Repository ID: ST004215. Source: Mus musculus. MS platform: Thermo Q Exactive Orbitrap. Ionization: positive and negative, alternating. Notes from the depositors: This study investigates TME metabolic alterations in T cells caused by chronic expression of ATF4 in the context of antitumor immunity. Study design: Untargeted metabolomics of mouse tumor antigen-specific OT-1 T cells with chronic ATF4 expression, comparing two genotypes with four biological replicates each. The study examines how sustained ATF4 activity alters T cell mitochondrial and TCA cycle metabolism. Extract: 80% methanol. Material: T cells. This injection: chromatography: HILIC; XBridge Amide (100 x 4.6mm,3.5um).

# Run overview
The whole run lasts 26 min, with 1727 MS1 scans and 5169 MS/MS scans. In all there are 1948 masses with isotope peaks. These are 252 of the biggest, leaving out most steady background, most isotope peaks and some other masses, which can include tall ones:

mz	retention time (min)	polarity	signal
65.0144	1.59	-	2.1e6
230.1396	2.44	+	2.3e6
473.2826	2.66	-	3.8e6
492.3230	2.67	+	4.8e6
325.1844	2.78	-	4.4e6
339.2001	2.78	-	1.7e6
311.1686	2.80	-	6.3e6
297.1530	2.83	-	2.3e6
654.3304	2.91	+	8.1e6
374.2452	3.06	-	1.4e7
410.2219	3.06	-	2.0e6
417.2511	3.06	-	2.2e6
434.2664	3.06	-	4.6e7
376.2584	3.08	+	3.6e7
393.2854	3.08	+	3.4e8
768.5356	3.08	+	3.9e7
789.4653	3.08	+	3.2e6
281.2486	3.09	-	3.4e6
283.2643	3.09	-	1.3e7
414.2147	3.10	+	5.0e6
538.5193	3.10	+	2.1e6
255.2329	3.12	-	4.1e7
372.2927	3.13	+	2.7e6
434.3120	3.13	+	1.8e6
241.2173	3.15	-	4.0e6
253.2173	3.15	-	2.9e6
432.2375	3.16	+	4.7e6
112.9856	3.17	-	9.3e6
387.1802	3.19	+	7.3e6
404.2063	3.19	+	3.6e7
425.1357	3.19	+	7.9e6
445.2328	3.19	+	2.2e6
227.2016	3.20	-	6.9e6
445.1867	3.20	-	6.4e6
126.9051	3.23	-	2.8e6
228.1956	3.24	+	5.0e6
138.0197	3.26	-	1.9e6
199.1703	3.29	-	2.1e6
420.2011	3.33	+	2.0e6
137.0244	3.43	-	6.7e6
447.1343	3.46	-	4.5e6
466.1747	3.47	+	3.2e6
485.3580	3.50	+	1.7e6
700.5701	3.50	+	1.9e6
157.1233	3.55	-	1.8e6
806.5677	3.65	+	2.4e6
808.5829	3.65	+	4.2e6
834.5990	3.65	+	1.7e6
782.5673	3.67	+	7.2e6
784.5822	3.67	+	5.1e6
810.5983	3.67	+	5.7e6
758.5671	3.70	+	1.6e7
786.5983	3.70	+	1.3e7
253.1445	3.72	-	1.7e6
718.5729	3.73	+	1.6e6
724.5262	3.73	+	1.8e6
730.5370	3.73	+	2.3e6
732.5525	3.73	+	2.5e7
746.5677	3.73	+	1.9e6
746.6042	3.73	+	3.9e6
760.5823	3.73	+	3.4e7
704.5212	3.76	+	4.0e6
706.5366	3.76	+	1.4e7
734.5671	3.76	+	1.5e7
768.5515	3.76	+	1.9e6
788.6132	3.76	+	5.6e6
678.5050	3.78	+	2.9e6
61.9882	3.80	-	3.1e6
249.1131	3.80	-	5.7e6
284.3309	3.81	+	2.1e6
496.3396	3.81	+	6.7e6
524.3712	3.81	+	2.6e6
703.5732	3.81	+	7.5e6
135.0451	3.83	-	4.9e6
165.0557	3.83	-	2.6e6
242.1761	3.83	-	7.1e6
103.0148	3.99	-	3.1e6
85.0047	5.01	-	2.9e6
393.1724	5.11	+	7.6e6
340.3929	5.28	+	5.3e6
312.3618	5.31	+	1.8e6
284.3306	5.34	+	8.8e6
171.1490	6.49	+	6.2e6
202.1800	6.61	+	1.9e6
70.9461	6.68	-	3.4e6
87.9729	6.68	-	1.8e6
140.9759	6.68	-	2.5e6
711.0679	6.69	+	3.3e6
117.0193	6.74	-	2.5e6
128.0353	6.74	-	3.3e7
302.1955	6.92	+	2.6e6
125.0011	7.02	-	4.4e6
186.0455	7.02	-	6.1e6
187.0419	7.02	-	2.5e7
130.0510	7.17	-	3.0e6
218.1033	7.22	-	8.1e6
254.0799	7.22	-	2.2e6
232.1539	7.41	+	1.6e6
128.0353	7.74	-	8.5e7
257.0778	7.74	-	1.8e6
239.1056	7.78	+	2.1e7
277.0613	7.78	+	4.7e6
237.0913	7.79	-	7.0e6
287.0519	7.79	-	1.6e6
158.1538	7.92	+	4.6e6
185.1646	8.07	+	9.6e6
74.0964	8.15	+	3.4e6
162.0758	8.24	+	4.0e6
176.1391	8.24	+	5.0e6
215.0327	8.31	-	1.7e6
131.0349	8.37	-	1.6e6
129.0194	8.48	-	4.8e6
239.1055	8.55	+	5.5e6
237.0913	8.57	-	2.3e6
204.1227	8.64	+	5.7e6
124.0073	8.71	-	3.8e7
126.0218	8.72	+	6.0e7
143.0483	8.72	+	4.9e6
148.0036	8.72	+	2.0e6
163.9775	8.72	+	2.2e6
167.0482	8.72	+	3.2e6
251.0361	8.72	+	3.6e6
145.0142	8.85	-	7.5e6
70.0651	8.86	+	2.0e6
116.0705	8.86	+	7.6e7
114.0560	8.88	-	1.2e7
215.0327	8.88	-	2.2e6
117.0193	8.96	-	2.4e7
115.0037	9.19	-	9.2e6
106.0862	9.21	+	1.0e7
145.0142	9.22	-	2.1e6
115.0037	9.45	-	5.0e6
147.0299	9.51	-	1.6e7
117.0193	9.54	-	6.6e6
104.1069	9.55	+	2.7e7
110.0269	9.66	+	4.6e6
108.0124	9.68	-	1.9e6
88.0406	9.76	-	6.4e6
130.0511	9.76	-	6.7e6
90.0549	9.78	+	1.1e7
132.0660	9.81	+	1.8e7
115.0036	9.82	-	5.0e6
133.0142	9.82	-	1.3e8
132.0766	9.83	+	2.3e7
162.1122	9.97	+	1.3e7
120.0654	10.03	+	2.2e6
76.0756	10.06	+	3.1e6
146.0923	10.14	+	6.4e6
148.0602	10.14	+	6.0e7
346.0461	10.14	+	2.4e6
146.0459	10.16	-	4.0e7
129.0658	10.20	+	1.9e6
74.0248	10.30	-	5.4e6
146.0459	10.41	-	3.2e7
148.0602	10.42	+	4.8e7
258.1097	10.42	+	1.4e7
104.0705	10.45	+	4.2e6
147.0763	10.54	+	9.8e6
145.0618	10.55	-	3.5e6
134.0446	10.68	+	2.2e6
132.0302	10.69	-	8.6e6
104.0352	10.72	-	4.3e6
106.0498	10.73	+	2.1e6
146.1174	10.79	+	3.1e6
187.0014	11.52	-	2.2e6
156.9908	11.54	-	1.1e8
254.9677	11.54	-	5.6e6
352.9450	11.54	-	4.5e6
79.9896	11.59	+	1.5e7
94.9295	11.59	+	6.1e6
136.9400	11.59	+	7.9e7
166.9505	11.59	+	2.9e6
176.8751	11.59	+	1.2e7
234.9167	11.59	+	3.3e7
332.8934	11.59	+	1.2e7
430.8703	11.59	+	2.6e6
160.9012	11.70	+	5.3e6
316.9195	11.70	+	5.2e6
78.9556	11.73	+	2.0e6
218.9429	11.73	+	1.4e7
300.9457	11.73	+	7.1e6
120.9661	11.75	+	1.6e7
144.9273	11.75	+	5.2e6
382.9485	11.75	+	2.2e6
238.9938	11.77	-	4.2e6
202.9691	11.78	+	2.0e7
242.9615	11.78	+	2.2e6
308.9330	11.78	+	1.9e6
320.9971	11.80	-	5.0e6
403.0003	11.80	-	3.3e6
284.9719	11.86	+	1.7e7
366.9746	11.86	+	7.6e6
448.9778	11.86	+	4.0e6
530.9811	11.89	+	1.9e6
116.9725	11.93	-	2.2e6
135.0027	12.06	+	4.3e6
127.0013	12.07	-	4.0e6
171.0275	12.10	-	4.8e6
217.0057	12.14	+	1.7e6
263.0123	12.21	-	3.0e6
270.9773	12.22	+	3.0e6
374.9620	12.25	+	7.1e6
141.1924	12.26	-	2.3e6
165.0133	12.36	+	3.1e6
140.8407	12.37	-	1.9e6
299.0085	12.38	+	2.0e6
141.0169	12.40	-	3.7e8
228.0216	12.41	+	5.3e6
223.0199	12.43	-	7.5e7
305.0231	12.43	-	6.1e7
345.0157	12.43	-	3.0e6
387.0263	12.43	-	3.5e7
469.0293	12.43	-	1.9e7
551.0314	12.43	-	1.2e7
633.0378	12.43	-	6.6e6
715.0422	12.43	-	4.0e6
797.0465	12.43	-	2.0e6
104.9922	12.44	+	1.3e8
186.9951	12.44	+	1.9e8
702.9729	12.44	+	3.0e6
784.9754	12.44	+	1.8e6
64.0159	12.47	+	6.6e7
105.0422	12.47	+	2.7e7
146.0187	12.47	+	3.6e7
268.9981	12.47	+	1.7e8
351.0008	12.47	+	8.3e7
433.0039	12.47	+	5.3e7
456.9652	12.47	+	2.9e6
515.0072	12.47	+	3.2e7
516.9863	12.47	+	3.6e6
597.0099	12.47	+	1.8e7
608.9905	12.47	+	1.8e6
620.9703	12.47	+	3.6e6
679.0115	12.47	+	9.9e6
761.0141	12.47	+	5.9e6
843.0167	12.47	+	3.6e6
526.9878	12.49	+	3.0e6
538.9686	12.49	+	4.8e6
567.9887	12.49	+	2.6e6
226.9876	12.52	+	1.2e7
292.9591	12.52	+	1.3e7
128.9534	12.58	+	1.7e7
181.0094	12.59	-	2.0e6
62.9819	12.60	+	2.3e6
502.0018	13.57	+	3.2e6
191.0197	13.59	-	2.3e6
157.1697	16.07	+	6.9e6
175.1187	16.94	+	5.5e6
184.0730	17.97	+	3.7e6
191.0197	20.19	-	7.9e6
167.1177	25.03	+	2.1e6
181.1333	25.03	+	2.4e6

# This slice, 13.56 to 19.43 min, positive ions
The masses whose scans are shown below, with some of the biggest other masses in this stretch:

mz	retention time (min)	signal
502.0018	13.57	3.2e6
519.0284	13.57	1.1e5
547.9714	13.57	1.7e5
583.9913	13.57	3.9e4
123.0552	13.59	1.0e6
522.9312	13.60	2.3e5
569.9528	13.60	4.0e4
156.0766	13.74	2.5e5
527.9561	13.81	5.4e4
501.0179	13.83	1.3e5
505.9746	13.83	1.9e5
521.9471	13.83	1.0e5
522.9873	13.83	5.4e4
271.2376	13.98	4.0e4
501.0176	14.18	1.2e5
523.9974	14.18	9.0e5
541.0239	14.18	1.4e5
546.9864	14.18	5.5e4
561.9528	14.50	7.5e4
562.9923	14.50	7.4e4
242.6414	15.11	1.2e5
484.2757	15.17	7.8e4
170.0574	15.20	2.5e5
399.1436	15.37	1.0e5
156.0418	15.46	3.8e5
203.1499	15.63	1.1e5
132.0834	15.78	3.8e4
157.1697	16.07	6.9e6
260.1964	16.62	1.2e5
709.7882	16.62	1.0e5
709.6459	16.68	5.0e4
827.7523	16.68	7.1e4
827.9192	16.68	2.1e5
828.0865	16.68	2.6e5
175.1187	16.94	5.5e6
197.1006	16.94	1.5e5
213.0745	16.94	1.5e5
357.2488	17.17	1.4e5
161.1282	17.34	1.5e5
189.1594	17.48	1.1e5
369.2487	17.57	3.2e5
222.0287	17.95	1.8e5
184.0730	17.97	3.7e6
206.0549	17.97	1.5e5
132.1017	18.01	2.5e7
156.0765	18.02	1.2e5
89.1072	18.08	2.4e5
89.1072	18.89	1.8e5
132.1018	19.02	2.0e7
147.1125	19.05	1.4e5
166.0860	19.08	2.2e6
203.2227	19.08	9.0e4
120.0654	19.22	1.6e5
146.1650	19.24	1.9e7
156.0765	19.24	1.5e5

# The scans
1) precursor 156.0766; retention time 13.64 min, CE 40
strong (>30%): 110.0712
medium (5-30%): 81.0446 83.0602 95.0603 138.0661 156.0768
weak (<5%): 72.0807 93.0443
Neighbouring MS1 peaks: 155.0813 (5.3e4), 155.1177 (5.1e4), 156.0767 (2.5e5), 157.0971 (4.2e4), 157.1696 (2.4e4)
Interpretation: Neutral formula C6H9N3O2 ([M+H]+); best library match histidine, SMILES NC(Cc1cnc[nH]1)C(=O)O. Compound class: Carboxylic acids and derivatives.
Peaks: m/z 83.0602 C4H7N2+ (*Cc1cnc[nH]1); m/z 93.0443 C5H5N2+; m/z 95.0603 C5H7N2+; m/z 110.0712 C5H8N3+ histidine immonium; m/z 156.0768 precursor

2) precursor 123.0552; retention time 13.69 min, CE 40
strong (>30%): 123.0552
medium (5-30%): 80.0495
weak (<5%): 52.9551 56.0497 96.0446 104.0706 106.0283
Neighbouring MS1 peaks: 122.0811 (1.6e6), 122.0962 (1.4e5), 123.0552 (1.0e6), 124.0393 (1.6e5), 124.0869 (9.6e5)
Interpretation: [M+H]+ of C6H6N2O; a weak lead is Nicotinamide, NC(=O)c1cccnc1 or something close to it. Likely class: Pyridines and derivatives.
Peaks: m/z 56.0497 C3H6N+; m/z 80.0495 C5H6N+; m/z 96.0446 C5H6NO+; m/z 106.0283 C6H4NO+; m/z 123.0552 precursor
Chance of each structure for C6H6N2O [M+H]+: Nicotinamide, NC(=O)c1cccnc1 0.43; other 0.57

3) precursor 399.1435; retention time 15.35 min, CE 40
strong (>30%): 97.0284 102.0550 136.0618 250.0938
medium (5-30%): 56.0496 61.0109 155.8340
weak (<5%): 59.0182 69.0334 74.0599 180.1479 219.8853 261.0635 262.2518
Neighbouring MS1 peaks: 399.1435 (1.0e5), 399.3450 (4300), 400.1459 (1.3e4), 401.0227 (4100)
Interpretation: Neutral formula C15H22N6O5S ([M+H]+); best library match S-adenosyl-L-methionine, SMILES NC(CC[S+](C)CC1OC(n2cnc3c(N)ncnc32)C(O)C1O)C(=O)[O-]. Class: Nucleosides, nucleotides, and analogues > 5-deoxyribonucleosides.
Peaks: m/z 56.0496 C3H6N+; m/z 61.0109 C2H5S+; m/z 74.0599 C3H8NO+; m/z 97.0284 C5H5O2+; m/z 102.0550 C4H8NO2+; m/z 136.0618 C5H6N5+ protonated adenine; m/z 250.0938 C10H12N5O3+ (*CC1OC(n2cnc3c(N)ncnc32)C(O)C1O)

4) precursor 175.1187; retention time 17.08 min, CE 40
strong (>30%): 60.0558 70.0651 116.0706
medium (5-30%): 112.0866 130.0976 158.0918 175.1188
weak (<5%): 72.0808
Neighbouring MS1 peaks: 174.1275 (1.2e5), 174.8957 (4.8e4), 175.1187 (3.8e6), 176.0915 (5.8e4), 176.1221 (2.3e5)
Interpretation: Arginine, C6H14N4O2, [M+H]+, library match (level 2). SMILES N=C(N)NCCCC(N)C(=O)O. (Organic acids and derivatives > Carboxylic acids and derivatives).
Peaks: m/z 70.0651 C4H8N+; m/z 72.0808 C4H10N+; m/z 112.0866 C5H10N3+; m/z 116.0706 C5H10NO2+ (*CCCC(N)C(=O)O); m/z 130.0976 C5H12N3O+; m/z 158.0918 C6H12N3O2+; m/z 175.1188 precursor

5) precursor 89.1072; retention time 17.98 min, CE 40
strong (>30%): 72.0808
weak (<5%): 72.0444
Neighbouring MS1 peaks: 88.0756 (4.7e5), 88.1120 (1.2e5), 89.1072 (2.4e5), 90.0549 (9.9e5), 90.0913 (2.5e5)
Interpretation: Ion C4H13N2+, likely [M+H]+ of C4H12N2; structure open. Likely class: Organonitrogen compounds.
Peaks: m/z 72.0808 C4H10N+
Chance of each structure for C4H12N2 [M+H]+: Putrescine, NCCCCN 0.14; 1,1-Dimethylethylenediamine, CN(C)CCN 0.05; N-Ethylethylenediamine, CCNCCN 0.04; 3-aminopropyl(methanidyl)azanium, [CH2-][NH2+]CCCN 0.04; other 0.73

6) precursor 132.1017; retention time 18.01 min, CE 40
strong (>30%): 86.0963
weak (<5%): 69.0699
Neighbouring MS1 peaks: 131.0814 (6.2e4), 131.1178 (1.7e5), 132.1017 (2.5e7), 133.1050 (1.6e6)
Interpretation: Ion C6H14NO2+, likely [M+H]+ of C6H13NO2; structure open. Likely class: Carboxylic acids and derivatives.
Peaks: m/z 69.0699 C5H9+; m/z 86.0963 C5H12N+

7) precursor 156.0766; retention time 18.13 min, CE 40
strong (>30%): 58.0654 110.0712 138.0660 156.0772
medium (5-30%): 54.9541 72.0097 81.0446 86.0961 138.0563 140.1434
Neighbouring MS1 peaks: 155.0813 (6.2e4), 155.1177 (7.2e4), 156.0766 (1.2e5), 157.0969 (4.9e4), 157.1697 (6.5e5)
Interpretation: Ion C6H10N3O2+, likely [M+H]+ of C6H9N3O2; structure open.
Peaks: m/z 58.0654 C3H8N+; m/z 81.0446 C4H5N2+; m/z 110.0712 C5H8N3+; m/z 138.0660 C6H8N3O+; m/z 156.0772 precursor

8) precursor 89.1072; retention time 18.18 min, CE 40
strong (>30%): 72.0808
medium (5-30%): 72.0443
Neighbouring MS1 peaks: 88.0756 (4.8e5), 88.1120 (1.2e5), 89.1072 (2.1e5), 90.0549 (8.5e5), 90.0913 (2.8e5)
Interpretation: Tentatively Putrescine, NCCCCN (C4H12N2, [M+H]+). Likely class: Organonitrogen compounds.
Peaks: m/z 72.0808 C4H10N+
Chance of each structure for C4H12N2 [M+H]+: Putrescine, NCCCCN 0.67; other 0.33

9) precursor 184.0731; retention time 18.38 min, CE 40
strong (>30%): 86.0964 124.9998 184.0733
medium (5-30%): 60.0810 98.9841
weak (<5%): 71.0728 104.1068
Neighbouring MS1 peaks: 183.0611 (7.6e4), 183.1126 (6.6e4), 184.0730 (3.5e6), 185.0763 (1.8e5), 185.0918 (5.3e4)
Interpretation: Composition C5H15NO4P+; not identified further.
Peaks: m/z 60.0810 C3H10N+; m/z 86.0964 C5H12N+; m/z 98.9841 H4O4P+; m/z 104.1068 C5H14NO+; m/z 124.9998 C2H6O4P+; m/z 184.0733 precursor

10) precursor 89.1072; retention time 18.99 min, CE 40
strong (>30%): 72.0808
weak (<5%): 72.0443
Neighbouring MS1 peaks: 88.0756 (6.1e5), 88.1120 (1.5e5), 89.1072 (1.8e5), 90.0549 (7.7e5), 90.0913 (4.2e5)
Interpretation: Composition C4H13N2+; not identified further. Likely class: Organonitrogen compounds.
Peaks: m/z 72.0808 C4H10N+
Chance of each structure for C4H12N2 [M+H]+: Putrescine, NCCCCN 0.14; 1,1-Dimethylethylenediamine, CN(C)CCN 0.05; 3-aminopropyl(methanidyl)azanium, [CH2-][NH2+]CCCN 0.04; N-Ethylethylenediamine, CCNCCN 0.04; other 0.73

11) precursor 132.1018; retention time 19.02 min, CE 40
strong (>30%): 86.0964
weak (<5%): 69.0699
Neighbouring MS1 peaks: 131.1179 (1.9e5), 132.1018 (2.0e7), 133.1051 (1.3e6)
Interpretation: Ion C6H14NO2+, likely [M+H]+ of C6H13NO2; structure open. Likely class: Carboxylic acids and derivatives.
Peaks: m/z 86.0964 C5H12N+
Chance of each structure for C6H13NO2 [M+H]+: Leucine, CC(C)CC(N)C(=O)O 0.28; Isoleucine, CCC(C)C(N)C(=O)O 0.08; other 0.64

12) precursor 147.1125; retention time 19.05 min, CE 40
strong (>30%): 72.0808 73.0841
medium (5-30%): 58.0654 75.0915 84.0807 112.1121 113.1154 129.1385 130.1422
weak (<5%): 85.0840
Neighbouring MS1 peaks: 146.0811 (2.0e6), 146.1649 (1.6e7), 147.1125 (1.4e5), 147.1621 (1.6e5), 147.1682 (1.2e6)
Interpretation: Composition C6H15N2O2+; not identified further.
Peaks: m/z 58.0654 C3H8N+; m/z 72.0808 C4H10N+; m/z 84.0807 C5H10N+

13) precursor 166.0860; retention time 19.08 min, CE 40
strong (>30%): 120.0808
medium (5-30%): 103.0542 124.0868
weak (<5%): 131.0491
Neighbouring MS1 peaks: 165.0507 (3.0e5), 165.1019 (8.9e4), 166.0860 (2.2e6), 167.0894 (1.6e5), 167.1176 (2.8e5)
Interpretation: [M+H]+ of C9H11NO2: Phenylalanine, NC(Cc1ccccc1)C(=O)O. Likely class: Carboxylic acids and derivatives.
Peaks: m/z 103.0542 C8H7+; m/z 120.0808 C8H10N+ phenylalanine immonium
Chance of each structure for C9H11NO2 [M+H]+: Phenylalanine, NC(Cc1ccccc1)C(=O)O 0.94; other 0.06

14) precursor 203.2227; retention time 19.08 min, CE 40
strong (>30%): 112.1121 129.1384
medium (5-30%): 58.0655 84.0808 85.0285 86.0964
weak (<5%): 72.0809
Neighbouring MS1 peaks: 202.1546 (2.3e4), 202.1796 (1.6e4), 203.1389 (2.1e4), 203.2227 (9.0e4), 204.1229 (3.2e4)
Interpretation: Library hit: Spermine; C10H26N4; [M+H]+; NCCCNCCCCNCCCN. No standard was run, so an isomer is possible. Class: Organic nitrogen compounds > Organonitrogen compounds.
Peaks: m/z 58.0655 C3H8N+; m/z 72.0809 C4H10N+; m/z 84.0808 C5H10N+; m/z 129.1384 C7H17N2+ (*CCCCNCCCN)

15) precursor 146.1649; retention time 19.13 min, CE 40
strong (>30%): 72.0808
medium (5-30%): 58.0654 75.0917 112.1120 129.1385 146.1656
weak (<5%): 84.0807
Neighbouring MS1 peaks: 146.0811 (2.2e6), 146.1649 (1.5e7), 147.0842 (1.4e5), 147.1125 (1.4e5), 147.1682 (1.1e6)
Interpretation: Level 2: spermidine | C7H19N3 | [M+H]+ | NCCCCNCCCN. Class: Organic nitrogen compounds / Organonitrogen compounds.
Peaks: m/z 58.0654 C3H8N+; m/z 72.0808 C4H10N+ (*CCCCN); m/z 75.0917 C3H11N2+; m/z 129.1385 C7H17N2+; m/z 146.1656 precursor

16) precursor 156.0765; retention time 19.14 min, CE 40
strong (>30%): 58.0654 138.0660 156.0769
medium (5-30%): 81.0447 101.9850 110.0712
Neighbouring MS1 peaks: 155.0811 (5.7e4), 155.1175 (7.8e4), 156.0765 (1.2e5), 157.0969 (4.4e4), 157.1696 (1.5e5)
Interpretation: Ion C6H10N3O2+, likely [M+H]+ of C6H9N3O2; structure open.
Peaks: m/z 58.0654 C3H8N+; m/z 81.0447 C4H5N2+; m/z 110.0712 C5H8N3+; m/z 138.0660 C6H8N3O+; m/z 156.0769 precursor

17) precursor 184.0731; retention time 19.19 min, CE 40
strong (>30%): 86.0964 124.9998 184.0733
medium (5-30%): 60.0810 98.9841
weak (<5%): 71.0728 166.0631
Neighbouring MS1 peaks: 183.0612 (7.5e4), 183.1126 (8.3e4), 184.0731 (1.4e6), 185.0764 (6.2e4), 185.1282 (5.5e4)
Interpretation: Composition C5H15NO4P+; not identified further.
Peaks: m/z 60.0810 C3H10N+; m/z 86.0964 C5H12N+; m/z 98.9841 H4O4P+; m/z 124.9998 C2H6O4P+; m/z 184.0733 precursor

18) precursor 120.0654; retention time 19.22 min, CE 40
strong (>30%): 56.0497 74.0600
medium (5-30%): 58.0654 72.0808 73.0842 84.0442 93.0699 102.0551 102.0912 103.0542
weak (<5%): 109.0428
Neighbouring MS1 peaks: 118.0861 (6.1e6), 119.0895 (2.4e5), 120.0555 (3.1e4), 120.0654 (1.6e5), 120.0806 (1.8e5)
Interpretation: Ion C4H10NO3+, likely [M+H]+ of C4H9NO3; structure open. Likely class: Carboxylic acids and derivatives.
Peaks: m/z 56.0497 C3H6N+; m/z 58.0654 C3H8N+; m/z 74.0600 C3H8NO+; m/z 84.0442 C4H6NO+; m/z 102.0551 C4H8NO2+
Chance of each structure for C4H9NO3 [M+H]+: threonine, CC(O)C(N)C(=O)O 0.15; other 0.85

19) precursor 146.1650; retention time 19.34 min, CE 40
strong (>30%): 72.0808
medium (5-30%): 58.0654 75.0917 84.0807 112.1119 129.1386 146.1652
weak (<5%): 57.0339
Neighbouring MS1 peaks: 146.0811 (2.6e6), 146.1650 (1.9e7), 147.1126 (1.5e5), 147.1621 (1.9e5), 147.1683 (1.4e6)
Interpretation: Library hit: spermidine; C7H19N3; [M+H]+; NCCCCNCCCN. Compound class: Organic nitrogen compounds > Organonitrogen compounds.
Peaks: m/z 58.0654 C3H8N+; m/z 72.0808 C4H10N+ (*CCCCN); m/z 75.0917 C3H11N2+; m/z 129.1386 C7H17N2+; m/z 146.1652 precursor

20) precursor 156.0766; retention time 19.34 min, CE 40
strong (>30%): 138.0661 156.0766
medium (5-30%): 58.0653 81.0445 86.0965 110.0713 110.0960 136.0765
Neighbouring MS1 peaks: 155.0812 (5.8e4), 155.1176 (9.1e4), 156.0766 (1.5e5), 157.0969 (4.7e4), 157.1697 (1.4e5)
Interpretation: Ion C6H10N3O2+, likely [M+H]+ of C6H9N3O2; structure open.
Peaks: m/z 58.0653 C3H8N+; m/z 81.0445 C4H5N2+; m/z 110.0713 C5H8N3+; m/z 138.0661 C6H8N3O+; m/z 156.0766 precursor

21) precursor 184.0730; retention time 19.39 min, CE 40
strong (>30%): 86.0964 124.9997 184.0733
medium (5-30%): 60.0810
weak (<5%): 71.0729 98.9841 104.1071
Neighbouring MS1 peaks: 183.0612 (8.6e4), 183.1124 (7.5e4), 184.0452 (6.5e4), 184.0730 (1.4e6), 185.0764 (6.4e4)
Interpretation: Composition C5H15NO4P+; not identified further.
Peaks: m/z 60.0810 C3H10N+; m/z 86.0964 C5H12N+; m/z 98.9841 H4O4P+; m/z 124.9997 C2H6O4P+; m/z 184.0733 precursor

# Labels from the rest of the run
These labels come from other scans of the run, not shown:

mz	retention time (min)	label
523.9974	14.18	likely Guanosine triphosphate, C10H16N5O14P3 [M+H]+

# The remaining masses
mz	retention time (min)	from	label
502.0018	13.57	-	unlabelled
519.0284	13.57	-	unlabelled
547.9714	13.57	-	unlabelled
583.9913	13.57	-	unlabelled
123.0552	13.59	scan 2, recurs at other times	tentatively Nicotinamide or an isomer, C6H6N2O [M+H]+ (perhaps background, or a peak's tail)
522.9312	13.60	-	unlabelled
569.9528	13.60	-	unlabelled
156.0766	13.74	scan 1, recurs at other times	putatively histidine, C6H9N3O2 [M+H]+ (perhaps background, or a peak's tail)
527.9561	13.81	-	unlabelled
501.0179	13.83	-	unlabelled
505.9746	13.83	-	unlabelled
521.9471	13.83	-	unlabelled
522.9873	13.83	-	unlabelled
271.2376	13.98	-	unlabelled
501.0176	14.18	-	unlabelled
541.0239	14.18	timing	probably [M+NH4]+ of the molecule that gives 523.9974 (likely Guanosine triphosphate)
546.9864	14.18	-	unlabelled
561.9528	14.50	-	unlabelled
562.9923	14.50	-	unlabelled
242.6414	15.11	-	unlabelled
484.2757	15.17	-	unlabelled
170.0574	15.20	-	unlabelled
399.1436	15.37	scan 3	putatively S-adenosyl-L-methionine, C15H22N6O5S [M+H]+
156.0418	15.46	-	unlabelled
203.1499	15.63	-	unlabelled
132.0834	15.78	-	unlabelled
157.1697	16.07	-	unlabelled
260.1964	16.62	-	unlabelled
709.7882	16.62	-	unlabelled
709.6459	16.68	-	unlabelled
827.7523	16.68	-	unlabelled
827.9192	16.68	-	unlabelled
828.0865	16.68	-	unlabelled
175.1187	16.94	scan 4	putatively Arginine, C6H14N4O2 [M+H]+
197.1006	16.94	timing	probably [M+Na]+ of the molecule that gives 175.1187 (putatively Arginine)
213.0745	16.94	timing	probably [M+K]+ of the molecule that gives 175.1187 (putatively Arginine)
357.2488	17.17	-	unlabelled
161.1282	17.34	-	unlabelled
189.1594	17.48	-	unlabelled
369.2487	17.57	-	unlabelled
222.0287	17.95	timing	probably [M+K]+ of the molecule that gives 184.0730 (C5H14NO4P)
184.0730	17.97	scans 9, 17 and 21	C5H15NO4P+, which with 206.0549 and 222.0287 fits [M+H]+ of C5H14NO4P
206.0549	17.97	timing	probably [M+Na]+ of the molecule that gives 184.0730 (C5H14NO4P)
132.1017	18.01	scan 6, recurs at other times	probably C6H13NO2 [M+H]+ (perhaps background, or a peak's tail)
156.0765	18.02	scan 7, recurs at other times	probably C6H9N3O2 [M+H]+ (perhaps background, or a peak's tail)
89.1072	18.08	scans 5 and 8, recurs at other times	tentatively Putrescine, C4H12N2 [M+H]+ (perhaps background, or a peak's tail)
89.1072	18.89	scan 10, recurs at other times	C4H13N2+ (perhaps background, or a peak's tail)
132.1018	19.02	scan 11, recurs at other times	probably C6H13NO2 [M+H]+ (perhaps background, or a peak's tail)
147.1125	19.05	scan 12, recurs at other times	C6H15N2O2+ (perhaps background, or a peak's tail)
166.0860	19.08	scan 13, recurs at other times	Phenylalanine, C9H11NO2 [M+H]+ (perhaps background, or a peak's tail)
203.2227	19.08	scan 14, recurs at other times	putatively Spermine, C10H26N4 [M+H]+ (perhaps background, or a peak's tail)
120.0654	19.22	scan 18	probably C4H9NO3 [M+H]+
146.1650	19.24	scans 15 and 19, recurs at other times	putatively spermidine, C7H19N3 [M+H]+ (perhaps background, or a peak's tail)
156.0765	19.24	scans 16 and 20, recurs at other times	probably C6H9N3O2 [M+H]+ (perhaps background, or a peak's tail)

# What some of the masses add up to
- At 14.18 min, 2 masses probably come from one molecule, likely Guanosine triphosphate (C10H16N5O14P3): 523.9974 [M+H]+ and 541.0239 [M+NH4]+.
- At 16.94 min, 3 masses probably come from one molecule, putatively Arginine (C6H14N4O2): 175.1187 [M+H]+, 197.1006 [M+Na]+ and 213.0745 [M+K]+.
- At 17.97 min, 3 masses probably come from one molecule, C5H14NO4P: 184.0730 [M+H]+, 206.0549 [M+Na]+ and 222.0287 [M+K]+.